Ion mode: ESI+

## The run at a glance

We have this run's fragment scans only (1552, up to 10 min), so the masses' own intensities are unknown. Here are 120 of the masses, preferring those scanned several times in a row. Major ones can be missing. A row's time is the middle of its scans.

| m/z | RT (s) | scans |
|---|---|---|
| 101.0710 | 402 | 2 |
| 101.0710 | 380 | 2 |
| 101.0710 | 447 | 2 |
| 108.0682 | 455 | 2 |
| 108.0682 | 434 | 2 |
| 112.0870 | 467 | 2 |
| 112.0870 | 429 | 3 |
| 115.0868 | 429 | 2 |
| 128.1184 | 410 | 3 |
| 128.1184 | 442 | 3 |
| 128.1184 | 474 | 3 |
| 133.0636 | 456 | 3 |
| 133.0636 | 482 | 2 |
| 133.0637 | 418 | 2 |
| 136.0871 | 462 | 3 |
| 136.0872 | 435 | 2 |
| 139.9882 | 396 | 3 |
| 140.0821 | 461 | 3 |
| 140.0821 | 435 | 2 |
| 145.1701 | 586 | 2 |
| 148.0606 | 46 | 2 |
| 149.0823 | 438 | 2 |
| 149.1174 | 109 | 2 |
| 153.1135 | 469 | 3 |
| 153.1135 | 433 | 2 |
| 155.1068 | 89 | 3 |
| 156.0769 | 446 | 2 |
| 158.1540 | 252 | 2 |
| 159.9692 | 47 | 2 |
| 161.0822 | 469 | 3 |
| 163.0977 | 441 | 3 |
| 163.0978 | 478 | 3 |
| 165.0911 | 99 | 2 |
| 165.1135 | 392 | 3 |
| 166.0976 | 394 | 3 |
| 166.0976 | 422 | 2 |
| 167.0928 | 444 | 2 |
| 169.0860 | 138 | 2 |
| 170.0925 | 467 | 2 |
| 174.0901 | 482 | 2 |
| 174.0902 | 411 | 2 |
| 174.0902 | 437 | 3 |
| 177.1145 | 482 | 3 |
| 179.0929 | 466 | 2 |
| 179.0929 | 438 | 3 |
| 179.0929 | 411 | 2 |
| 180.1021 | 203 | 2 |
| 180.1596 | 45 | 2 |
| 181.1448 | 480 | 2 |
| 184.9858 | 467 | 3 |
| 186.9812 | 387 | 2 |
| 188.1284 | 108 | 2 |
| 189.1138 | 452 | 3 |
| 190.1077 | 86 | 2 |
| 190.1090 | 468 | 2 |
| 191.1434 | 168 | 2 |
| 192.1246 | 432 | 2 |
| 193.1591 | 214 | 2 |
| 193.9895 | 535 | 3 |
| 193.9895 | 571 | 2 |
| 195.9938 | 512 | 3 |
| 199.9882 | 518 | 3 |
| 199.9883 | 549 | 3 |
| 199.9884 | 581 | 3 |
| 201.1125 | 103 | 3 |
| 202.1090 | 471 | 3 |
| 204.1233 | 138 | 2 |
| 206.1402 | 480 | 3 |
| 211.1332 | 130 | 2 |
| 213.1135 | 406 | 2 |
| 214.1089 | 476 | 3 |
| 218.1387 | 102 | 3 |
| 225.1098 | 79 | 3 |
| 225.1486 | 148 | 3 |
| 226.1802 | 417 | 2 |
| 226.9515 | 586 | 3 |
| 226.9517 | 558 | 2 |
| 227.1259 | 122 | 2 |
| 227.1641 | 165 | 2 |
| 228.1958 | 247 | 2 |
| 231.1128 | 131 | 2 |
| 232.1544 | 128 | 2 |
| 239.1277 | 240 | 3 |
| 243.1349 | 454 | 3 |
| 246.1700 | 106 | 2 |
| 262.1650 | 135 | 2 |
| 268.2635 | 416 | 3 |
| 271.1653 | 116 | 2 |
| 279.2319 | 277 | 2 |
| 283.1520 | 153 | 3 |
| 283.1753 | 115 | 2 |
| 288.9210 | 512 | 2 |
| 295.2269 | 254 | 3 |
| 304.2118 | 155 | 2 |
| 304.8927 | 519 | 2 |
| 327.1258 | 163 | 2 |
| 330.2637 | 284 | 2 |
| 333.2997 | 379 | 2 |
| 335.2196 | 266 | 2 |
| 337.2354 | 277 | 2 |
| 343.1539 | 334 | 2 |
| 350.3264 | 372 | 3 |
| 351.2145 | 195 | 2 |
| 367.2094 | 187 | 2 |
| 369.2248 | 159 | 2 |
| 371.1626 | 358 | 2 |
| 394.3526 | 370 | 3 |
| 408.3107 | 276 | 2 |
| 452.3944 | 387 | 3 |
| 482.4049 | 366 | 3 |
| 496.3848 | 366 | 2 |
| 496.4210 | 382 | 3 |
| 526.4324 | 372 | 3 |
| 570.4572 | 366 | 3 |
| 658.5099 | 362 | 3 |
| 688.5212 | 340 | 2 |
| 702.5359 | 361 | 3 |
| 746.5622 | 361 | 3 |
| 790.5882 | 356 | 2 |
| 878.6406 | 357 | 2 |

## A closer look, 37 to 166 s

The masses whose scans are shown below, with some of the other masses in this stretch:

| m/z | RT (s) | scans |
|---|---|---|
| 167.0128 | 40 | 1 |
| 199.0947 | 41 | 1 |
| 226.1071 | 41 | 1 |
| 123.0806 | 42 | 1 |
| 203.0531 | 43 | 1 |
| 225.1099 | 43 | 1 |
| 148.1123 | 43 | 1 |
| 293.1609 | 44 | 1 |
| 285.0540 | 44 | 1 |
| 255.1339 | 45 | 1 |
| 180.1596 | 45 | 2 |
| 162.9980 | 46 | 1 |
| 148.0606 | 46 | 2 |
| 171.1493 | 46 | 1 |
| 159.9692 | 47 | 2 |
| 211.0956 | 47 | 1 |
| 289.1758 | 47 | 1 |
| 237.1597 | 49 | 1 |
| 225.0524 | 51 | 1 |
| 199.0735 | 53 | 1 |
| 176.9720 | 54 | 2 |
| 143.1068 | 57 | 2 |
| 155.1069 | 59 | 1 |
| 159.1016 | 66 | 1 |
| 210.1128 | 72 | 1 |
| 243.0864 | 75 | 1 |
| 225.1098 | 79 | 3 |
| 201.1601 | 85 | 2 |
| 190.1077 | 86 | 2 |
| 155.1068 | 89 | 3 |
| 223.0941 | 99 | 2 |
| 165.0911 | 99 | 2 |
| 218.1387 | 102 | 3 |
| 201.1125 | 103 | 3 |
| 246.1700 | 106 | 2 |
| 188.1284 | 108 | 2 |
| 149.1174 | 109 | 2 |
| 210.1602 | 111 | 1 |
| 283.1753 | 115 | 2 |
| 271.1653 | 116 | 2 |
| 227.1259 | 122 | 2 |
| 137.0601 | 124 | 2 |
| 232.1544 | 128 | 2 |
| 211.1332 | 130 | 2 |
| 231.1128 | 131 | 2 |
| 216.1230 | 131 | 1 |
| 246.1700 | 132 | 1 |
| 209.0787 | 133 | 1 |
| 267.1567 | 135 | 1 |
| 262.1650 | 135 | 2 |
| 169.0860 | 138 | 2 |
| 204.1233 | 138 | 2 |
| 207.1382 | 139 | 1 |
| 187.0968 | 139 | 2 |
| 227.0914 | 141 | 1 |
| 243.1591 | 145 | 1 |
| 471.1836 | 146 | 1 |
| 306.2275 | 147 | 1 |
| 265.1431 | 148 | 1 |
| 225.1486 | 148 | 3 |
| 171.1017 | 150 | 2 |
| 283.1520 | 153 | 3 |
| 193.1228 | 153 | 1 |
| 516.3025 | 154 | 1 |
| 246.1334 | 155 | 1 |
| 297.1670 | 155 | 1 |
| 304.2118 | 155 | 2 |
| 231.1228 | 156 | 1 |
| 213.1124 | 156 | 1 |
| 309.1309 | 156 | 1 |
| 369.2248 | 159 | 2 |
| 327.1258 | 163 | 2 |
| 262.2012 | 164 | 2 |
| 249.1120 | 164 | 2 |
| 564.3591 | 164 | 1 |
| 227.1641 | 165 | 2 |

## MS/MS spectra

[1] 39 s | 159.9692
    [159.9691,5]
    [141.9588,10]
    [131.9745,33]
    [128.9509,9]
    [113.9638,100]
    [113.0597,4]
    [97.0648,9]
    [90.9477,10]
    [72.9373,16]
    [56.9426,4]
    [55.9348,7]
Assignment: Reads as inorganic or metal-containing ion.

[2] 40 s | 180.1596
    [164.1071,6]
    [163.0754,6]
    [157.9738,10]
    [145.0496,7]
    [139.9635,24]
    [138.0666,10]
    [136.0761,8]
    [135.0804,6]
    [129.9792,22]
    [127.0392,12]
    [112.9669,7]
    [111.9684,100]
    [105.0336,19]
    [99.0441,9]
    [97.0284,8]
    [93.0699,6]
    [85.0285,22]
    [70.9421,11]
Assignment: Reads as inorganic or metal-containing ion. A better scan would help confirm this.

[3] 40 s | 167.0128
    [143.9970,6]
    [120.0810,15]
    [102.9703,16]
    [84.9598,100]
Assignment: Reads as calcium adduct ion (CaC5H7N2O2+).

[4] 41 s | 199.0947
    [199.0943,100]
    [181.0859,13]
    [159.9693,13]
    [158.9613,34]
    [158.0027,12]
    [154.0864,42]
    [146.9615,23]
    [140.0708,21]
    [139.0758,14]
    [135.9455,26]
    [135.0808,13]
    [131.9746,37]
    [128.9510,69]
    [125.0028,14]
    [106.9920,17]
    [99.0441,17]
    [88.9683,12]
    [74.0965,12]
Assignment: By mass alone: 154.0864 C8H12NO2+, 140.0708 C7H10NO2+, 99.0441 C5H7O2+.

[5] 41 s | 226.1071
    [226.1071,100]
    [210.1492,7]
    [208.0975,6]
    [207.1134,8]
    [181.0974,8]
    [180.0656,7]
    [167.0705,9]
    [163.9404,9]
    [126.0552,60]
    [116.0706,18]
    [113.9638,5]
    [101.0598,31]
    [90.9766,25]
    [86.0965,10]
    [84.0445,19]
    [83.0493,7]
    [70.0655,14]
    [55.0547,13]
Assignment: Tentative composition C11H16NO4+.
Assigned peaks:
  55.0547 = C4H7+
  70.0655 = C4H8N+
  83.0493 = C5H7O+
  84.0445 = C4H6NO+
  86.0965 = C5H12N+
  101.0598 = C5H9O2+
  116.0706 = C5H10NO2+
  126.0552 = C6H8NO2+
  167.0705 = C9H11O3+
  180.0656 = C9H10NO3+
  208.0975 = C11H14NO3+
  226.1071 = precursor

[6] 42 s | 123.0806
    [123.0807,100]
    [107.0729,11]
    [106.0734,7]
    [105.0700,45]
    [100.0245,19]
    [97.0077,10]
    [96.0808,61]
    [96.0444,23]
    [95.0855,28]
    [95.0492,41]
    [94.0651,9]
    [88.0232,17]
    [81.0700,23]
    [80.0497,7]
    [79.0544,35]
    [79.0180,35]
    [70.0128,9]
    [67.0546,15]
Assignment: C8H11O+; most likely C8H10O as [M+H]+. No structure assigned.
Assigned peaks:
  67.0546 = C5H7+
  79.0180 = C5H3O+
  79.0544 = C6H7+
  81.0700 = C6H9+
  95.0492 = C6H7O+
  95.0855 = C7H11+
  105.0700 = C8H9+
  123.0807 = precursor

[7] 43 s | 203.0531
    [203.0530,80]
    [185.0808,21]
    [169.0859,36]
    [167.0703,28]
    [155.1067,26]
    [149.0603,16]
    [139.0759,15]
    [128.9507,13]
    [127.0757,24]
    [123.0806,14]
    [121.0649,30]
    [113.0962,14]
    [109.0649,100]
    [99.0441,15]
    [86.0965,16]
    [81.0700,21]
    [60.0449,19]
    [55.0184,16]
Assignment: By mass alone: 99.0441 C5H7O2+, 60.0449 C2H6NO+.

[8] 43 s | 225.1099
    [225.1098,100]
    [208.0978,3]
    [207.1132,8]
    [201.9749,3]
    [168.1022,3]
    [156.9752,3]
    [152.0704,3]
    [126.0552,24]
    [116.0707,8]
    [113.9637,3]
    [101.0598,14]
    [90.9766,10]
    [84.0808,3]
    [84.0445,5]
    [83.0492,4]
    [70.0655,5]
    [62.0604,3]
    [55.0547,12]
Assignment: By mass alone: 152.0704 C8H10NO2+, 116.0707 C5H10NO2+, 101.0598 C5H9O2+, 84.0808 C5H10N+, 83.0492 C5H7O+, 70.0655 C4H8N+, 62.0604 C2H8NO+, 55.0547 C4H7+. Often a marker: 70.0655 (proline immonium); isomers are possible.

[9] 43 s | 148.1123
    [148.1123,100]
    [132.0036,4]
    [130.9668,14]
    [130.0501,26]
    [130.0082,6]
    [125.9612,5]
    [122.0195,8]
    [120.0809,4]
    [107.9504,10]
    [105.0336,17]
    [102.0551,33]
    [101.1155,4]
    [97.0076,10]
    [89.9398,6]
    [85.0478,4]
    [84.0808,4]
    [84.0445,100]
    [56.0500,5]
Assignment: Ion formula C10H14N+; adduct and structure open. Possibly formed in the source. Some main peaks are unassigned, so the spectrum may be mixed.

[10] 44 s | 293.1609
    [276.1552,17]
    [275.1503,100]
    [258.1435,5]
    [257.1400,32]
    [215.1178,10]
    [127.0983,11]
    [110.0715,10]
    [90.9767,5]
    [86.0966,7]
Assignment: Tentative composition C14H21N4O3+. This ion alone may not settle the call.
Assigned peaks:
  86.0966 = C5H12N+
  110.0715 = C5H8N3+
  127.0983 = C5H11N4+
  215.1178 = C13H15N2O+
  257.1400 = C14H17N4O+
  275.1503 = C14H19N4O2+

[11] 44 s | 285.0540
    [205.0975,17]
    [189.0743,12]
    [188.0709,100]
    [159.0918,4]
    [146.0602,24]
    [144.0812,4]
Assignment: Likely 3-(1H-indol-3-yl)-2-(sulfoamino)propanoic acid, O=C(O)C(Cc1c[nH]c2ccccc12)NS(=O)(=O)O (C11H12N2O5S, [M+H]+).
Possible structures for C11H12N2O5S [M+H]+ (probability):
  0.71 3-(1H-indol-3-yl)-2-(sulfoamino)propanoic acid, O=C(O)C(Cc1c[nH]c2ccccc12)NS(=O)(=O)O
  0.29 none of these
Assigned peaks:
  144.0812 = C10H10N+
  146.0602 = C9H8NO+
  159.0918 = C10H11N2+ tryptophan immonium
  188.0709 = C11H10NO2+
  205.0975 = C11H13N2O2+

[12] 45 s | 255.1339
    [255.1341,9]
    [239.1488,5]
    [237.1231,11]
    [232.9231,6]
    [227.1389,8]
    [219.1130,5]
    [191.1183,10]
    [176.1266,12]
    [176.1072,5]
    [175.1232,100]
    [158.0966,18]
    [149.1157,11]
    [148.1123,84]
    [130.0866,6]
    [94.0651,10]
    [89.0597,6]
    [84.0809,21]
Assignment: [M+H]+ of C12H18N2O4; best candidate, uncertain: pyrraline, NC(CCCCn1c(C=O)ccc1CO)C(=O)O. Likely class: Carboxylic acids and derivatives.
Possible structures for C12H18N2O4 [M+H]+ (probability):
  0.68 pyrraline, NC(CCCCn1c(C=O)ccc1CO)C(=O)O
  0.04 NC(CCCCc1cc(CO)[nH]c1C=O)C(=O)O
  0.28 none of these
Assigned peaks:
  84.0809 = C5H10N+
  89.0597 = C4H9O2+
  94.0651 = C6H8N+
  130.0866 = C6H12NO2+
  148.1123 = C10H14N+
  158.0966 = C11H12N+
  175.1232 = C11H15N2+
  176.1072 = C11H14NO+
  191.1183 = C11H15N2O+
  219.1130 = C12H15N2O2+
  227.1389 = C11H19N2O3+
  237.1231 = C12H17N2O3+
  255.1341 = precursor

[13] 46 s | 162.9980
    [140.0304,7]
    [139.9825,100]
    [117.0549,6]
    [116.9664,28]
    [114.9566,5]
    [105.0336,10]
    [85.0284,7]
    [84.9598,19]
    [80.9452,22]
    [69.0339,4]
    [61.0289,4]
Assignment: Reads as inorganic or metal-containing ion.

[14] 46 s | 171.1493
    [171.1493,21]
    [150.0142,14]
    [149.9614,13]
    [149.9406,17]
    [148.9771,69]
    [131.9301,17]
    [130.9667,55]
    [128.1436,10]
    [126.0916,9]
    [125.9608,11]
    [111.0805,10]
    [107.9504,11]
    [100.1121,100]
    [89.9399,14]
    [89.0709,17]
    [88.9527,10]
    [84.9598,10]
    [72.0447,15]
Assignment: Tentative composition C9H19N2O+. Some main peaks are unassigned, so the spectrum may be mixed.

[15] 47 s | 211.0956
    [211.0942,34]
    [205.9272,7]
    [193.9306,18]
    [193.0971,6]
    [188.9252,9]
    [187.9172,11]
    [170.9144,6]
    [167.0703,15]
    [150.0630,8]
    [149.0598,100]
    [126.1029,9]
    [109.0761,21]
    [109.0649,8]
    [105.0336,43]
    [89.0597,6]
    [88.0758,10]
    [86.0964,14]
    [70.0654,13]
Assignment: By mass alone: 109.0761 C6H9N2+, 109.0649 C7H9O+, 89.0597 C4H9O2+, 88.0758 C4H10NO+, 70.0654 C4H8N+. Ranked ion formulas (unconfirmed): C6H16ClN4O2+ 0.09.

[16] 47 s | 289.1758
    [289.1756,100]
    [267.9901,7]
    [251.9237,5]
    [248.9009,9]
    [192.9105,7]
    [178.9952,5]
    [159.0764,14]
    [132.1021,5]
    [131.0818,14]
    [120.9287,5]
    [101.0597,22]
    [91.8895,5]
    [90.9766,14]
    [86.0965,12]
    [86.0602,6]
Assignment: Tentative composition C13H25N2O5+. Likely class: Carboxylic acids and derivatives.
Possible structures for C13H24N2O5 [M+H]+ (probability):
  0.16 CC(C)CC(NC(=O)CNC(=O)OC(C)(C)C)C(=O)O
  0.06 CC(C)CC(NC(=O)OC(C)(C)C)C(=O)NCC(=O)O
  0.78 none of these
Assigned peaks:
  86.0602 = C4H8NO+
  86.0965 = C5H12N+
  101.0597 = C5H9O2+
  131.0818 = C5H11N2O2+
  132.1021 = C6H14NO2+
  159.0764 = C6H11N2O3+
  289.1756 = precursor

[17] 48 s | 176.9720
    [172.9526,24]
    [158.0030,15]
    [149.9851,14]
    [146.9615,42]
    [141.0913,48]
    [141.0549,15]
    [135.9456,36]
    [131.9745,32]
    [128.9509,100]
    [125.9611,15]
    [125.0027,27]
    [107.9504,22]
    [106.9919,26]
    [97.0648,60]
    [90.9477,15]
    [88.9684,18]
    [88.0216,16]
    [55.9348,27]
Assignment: Reads as inorganic or metal-containing ion.

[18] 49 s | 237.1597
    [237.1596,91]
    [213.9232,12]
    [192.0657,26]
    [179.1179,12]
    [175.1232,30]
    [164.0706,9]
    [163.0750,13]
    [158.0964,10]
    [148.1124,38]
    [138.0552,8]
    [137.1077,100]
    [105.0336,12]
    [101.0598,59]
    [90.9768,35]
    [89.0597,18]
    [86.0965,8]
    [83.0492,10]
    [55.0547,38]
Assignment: Ion formula C13H21N2O2+; adduct and structure open. A better scan would help confirm this.
Assigned peaks:
  55.0547 = C4H7+
  83.0492 = C5H7O+
  86.0965 = C5H12N+
  101.0598 = C5H9O2+
  105.0336 = C7H5O+
  137.1077 = C8H13N2+
  138.0552 = C7H8NO2+
  148.1124 = C10H14N+
  158.0964 = C11H12N+
  163.0750 = C10H11O2+
  164.0706 = C9H10NO2+
  175.1232 = C11H15N2+
  179.1179 = C10H15N2O+
  237.1596 = precursor

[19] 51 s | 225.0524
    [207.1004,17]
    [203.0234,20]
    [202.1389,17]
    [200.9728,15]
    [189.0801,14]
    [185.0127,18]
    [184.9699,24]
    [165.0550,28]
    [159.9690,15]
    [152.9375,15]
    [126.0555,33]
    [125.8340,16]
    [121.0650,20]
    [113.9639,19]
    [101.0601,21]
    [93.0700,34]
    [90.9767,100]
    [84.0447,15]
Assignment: By mass alone: 126.0555 C6H8NO2+, 121.0650 C8H9O+, 101.0601 C5H9O2+, 84.0447 C4H6NO+.

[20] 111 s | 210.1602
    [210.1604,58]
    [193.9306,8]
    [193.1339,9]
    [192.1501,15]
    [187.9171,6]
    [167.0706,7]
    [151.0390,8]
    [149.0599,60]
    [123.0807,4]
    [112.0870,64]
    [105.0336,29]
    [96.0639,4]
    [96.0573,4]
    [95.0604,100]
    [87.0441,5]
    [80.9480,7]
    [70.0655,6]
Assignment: C11H20N3O+; most likely C11H19N3O as [M+H]+. No structure assigned. Likely class: Fatty Acyls.
Assigned peaks:
  70.0655 = C4H8N+
  95.0604 = C5H7N2+
  105.0336 = C7H5O+
  112.0870 = C5H10N3+
  123.0807 = C8H11O+
  192.1501 = C11H18N3+
  193.1339 = C11H17N2O+
  210.1604 = precursor

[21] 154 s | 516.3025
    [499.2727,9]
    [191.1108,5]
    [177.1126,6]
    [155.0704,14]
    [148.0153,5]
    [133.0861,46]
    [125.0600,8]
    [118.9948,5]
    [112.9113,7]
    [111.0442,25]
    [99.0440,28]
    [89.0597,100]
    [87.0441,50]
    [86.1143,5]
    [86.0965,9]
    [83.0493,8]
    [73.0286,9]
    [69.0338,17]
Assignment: Tentative composition C22H46NO12+.
Possible structures for C22H42O12 [M+NH4]+ (probability):
  0.28 OCCOCCOCCOCCOC1COC2C(OCCOCCOCCOCCO)COC12
  0.06 O=C(CCCCC(=O)OCCOCCOCCOCCO)OCCOCCOCCOCCO
  0.03 OCCOCCOCCOCCOCCOC1COC2C(OCCOCCOCCO)COC12 (in silico)
  0.63 none of these
Assigned peaks:
  69.0338 = C4H5O+
  73.0286 = C3H5O2+
  83.0493 = C5H7O+
  87.0441 = C4H7O2+
  89.0597 = C4H9O2+
  99.0440 = C5H7O2+
  111.0442 = C6H7O2+
  125.0600 = C7H9O2+
  133.0861 = C6H13O3+
  155.0704 = C8H11O3+
  177.1126 = C8H17O4+

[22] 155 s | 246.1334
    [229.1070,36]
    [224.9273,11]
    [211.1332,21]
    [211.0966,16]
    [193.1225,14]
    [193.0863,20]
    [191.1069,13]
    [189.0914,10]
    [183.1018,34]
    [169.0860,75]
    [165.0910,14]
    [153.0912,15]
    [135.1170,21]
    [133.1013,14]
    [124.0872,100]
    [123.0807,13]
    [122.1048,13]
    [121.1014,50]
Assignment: C11H20NO5+; most likely C11H16O5 as [M+NH4]+. No structure assigned.
Assigned peaks:
  121.1014 = C9H13+
  123.0807 = C8H11O+
  133.1013 = C10H13+
  135.1170 = C10H15+
  153.0912 = C9H13O2+
  165.0910 = C10H13O2+
  169.0860 = C9H13O3+
  183.1018 = C10H15O3+
  193.0863 = C11H13O3+
  211.0966 = C11H15O4+
  229.1070 = C11H17O5+

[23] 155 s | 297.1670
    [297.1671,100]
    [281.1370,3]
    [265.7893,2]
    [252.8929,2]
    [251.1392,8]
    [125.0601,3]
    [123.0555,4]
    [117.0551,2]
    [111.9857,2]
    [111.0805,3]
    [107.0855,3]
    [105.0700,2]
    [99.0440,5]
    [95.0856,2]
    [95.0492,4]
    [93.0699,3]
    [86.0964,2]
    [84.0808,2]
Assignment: By mass alone: 123.0555 C6H7N2O+, 117.0551 C5H9O3+, 111.0805 C7H11O+, 107.0855 C8H11+, 105.0700 C8H9+, 99.0440 C5H7O2+, 95.0856 C7H11+, 95.0492 C6H7O+, 93.0699 C7H9+, 86.0964 C5H12N+, 84.0808 C5H10N+. Often a marker: 86.0964 (leucine or isoleucine immonium), 84.0808 (lysine or pipecolate immonium); isomers are possible.

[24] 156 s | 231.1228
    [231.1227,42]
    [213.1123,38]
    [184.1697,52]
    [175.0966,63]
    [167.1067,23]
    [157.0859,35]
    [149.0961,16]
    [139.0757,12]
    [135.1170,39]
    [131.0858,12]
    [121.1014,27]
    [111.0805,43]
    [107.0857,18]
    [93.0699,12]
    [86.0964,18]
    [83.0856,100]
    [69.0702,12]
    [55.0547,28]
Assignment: Precursor loses H2O to 213.1123, CH2O2 + H2O to 167.1067, C6H10O5 to 69.0702. By mass alone: 157.0859 C8H13O3+, 139.0757 C8H11O2+, 121.1014 C9H13+, 111.0805 C7H11O+, 107.0857 C8H11+, 93.0699 C7H9+, 86.0964 C5H12N+, 83.0856 C6H11+, 69.0702 C5H9+, 55.0547 C4H7+. Often a marker: 86.0964 (leucine or isoleucine immonium); isomers are possible.

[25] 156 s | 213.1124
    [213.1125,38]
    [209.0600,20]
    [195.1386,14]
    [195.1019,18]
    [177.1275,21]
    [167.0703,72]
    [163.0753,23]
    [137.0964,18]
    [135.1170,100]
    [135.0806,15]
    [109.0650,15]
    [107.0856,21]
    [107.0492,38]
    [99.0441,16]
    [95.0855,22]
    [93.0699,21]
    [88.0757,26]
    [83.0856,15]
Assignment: C11H17O4+; most likely C11H16O4 as [M+H]+. No structure assigned.
Possible structures for C11H16O4 [M+H]+ (probability):
  0.15 4-(3-hydroxypropyl)-2,6-dimethoxyphenol, COc1cc(CCCO)cc(OC)c1O
  0.85 none of these
Assigned peaks:
  83.0856 = C6H11+
  93.0699 = C7H9+
  95.0855 = C7H11+
  99.0441 = C5H7O2+
  107.0492 = C7H7O+
  107.0856 = C8H11+
  109.0650 = C7H9O+
  135.0806 = C9H11O+
  135.1170 = C10H15+
  137.0964 = C9H13O+
  163.0753 = C10H11O2+
  167.0703 = C9H11O3+
  195.1019 = C11H15O3+
  213.1125 = precursor

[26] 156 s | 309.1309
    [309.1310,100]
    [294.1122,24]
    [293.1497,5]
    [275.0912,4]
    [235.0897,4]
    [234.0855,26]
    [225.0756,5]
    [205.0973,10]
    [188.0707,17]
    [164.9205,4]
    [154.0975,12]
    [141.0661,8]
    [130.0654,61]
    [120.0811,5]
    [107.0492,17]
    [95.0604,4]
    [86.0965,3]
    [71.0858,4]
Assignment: C14H22NaO6+; most likely C14H22O6 as [M+Na]+. No structure assigned.

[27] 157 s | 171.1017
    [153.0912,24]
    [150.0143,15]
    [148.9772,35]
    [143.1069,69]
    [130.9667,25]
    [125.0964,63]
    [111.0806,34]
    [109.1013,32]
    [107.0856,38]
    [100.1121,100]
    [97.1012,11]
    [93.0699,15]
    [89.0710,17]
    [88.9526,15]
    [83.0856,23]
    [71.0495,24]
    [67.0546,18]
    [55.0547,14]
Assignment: C9H15O3+; most likely C9H14O3 as [M+H]+. No structure assigned.
Assigned peaks:
  55.0547 = C4H7+
  67.0546 = C5H7+
  71.0495 = C4H7O+
  83.0856 = C6H11+
  93.0699 = C7H9+
  97.1012 = C7H13+
  107.0856 = C8H11+
  109.1013 = C8H13+
  111.0806 = C7H11O+
  125.0964 = C8H13O+
  143.1069 = C8H15O2+
  153.0912 = C9H13O2+

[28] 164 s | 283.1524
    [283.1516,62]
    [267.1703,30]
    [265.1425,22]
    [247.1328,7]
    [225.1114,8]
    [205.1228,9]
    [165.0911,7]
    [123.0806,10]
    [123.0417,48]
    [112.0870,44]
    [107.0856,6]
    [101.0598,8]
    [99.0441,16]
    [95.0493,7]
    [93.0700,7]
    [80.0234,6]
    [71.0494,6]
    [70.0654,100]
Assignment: Precursor loses H2O to 265.1425. By mass alone: 123.0806 C8H11O+, 112.0870 C5H10N3+, 107.0856 C8H11+, 101.0598 C5H9O2+, 99.0441 C5H7O2+, 95.0493 C6H7O+, 93.0700 C7H9+, 71.0494 C4H7O+, 70.0654 C4H8N+. Often a marker: 70.0654 (proline immonium); isomers are possible.

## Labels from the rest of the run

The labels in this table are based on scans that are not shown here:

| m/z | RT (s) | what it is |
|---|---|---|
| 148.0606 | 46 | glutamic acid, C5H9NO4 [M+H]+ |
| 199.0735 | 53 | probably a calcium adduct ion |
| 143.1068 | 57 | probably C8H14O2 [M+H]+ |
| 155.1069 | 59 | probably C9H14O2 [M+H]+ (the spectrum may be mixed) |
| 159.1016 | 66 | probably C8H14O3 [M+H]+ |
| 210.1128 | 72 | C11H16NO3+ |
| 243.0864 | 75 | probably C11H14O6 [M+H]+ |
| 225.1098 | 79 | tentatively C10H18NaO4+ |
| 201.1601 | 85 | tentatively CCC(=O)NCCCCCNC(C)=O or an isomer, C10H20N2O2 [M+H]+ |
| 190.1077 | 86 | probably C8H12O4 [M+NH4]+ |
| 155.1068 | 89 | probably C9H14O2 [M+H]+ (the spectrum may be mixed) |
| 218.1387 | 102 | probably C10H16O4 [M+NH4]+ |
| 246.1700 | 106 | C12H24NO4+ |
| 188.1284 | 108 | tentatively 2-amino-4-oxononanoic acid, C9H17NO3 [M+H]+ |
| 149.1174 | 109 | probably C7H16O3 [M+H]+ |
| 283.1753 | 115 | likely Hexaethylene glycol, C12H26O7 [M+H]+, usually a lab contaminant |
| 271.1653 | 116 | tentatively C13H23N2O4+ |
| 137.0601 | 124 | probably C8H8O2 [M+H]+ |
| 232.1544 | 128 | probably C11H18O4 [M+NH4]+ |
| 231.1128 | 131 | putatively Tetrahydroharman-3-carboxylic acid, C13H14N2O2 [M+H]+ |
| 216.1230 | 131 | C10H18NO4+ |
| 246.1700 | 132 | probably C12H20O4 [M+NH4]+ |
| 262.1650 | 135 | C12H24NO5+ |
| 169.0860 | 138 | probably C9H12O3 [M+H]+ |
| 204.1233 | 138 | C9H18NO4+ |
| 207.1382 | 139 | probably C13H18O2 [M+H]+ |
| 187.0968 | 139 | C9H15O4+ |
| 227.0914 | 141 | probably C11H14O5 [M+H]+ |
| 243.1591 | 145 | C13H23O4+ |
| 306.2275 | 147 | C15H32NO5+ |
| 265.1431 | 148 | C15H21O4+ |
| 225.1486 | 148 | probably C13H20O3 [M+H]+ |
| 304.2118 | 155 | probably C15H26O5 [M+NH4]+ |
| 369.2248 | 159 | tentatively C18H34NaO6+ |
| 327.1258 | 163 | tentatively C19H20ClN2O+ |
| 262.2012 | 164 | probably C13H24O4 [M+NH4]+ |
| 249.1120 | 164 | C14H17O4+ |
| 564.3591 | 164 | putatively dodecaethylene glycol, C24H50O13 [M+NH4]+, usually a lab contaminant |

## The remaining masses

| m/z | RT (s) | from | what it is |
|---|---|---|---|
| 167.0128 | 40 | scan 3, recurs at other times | probably a calcium adduct ion (perhaps background, or a peak's tail) |
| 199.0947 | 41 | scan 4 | unassigned |
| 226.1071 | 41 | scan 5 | tentatively C11H16NO4+ |
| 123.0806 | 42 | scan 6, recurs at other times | probably C8H10O [M+H]+ (perhaps background, or a peak's tail) |
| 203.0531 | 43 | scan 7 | unassigned |
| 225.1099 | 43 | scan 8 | unassigned |
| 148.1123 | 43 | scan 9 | probably C10H14N+ (the spectrum may be mixed) |
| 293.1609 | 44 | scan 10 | tentatively C14H21N4O3+ |
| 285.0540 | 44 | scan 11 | likely 3-(1H-indol-3-yl)-2-(sulfoamino)propanoic acid, C11H12N2O5S [M+H]+ |
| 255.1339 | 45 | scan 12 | tentatively pyrraline, C12H18N2O4 [M+H]+ |
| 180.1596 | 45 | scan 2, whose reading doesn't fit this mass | unassigned |
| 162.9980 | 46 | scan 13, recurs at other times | probably an inorganic or metal-containing ion (perhaps background, or a peak's tail) |
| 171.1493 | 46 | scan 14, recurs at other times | tentatively C9H19N2O+ (the spectrum may be mixed) (perhaps background, or a peak's tail) |
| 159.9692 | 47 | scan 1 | probably an inorganic or metal-containing ion |
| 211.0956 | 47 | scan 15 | unassigned |
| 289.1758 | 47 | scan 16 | tentatively C13H25N2O5+ |
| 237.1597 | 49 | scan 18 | probably C13H21N2O2+ |
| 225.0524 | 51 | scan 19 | unassigned |
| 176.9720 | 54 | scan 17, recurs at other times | probably an inorganic or metal-containing ion (perhaps background, or a peak's tail) |
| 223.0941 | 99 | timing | probably [M+Na]+ of the molecule that gives 218.1387 (C10H16O4) |
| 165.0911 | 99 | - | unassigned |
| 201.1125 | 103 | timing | probably [M+H]+ of the molecule that gives 218.1387 (C10H16O4) |
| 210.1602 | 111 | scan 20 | probably C11H19N3O [M+H]+ |
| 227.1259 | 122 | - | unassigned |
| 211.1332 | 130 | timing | probably [M+H-H2O]+ of the molecule that gives 246.1700 (C12H20O4) |
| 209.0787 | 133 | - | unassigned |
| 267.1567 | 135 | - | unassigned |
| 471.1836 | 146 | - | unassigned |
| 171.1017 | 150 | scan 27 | probably C9H14O3 [M+H]+ |
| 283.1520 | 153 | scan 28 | unassigned |
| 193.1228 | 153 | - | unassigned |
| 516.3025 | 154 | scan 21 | tentatively C22H46NO12+ |
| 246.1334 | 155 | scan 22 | probably C11H16O5 [M+NH4]+ |
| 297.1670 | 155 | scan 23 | unassigned |
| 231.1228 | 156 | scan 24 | unassigned |
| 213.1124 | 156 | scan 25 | probably C11H16O4 [M+H]+ |
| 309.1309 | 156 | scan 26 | probably C14H22O6 [M+Na]+ |
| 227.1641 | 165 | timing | probably [M+H-H2O]+ of the molecule that gives 262.2012 (C13H24O4) |

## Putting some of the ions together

- At 102 s, 3 masses probably come from one molecule, C10H16O4: 218.1387 [M+NH4]+, 201.1125 [M+H]+ and 223.0941 [M+Na]+.
- At 132 s, 2 masses probably come from one molecule, C12H20O4: 246.1700 [M+NH4]+ and 211.1332 [M+H-H2O]+.
- At 164 s, 2 masses probably come from one molecule, C13H24O4: 262.2012 [M+NH4]+ and 227.1641 [M+H-H2O]+.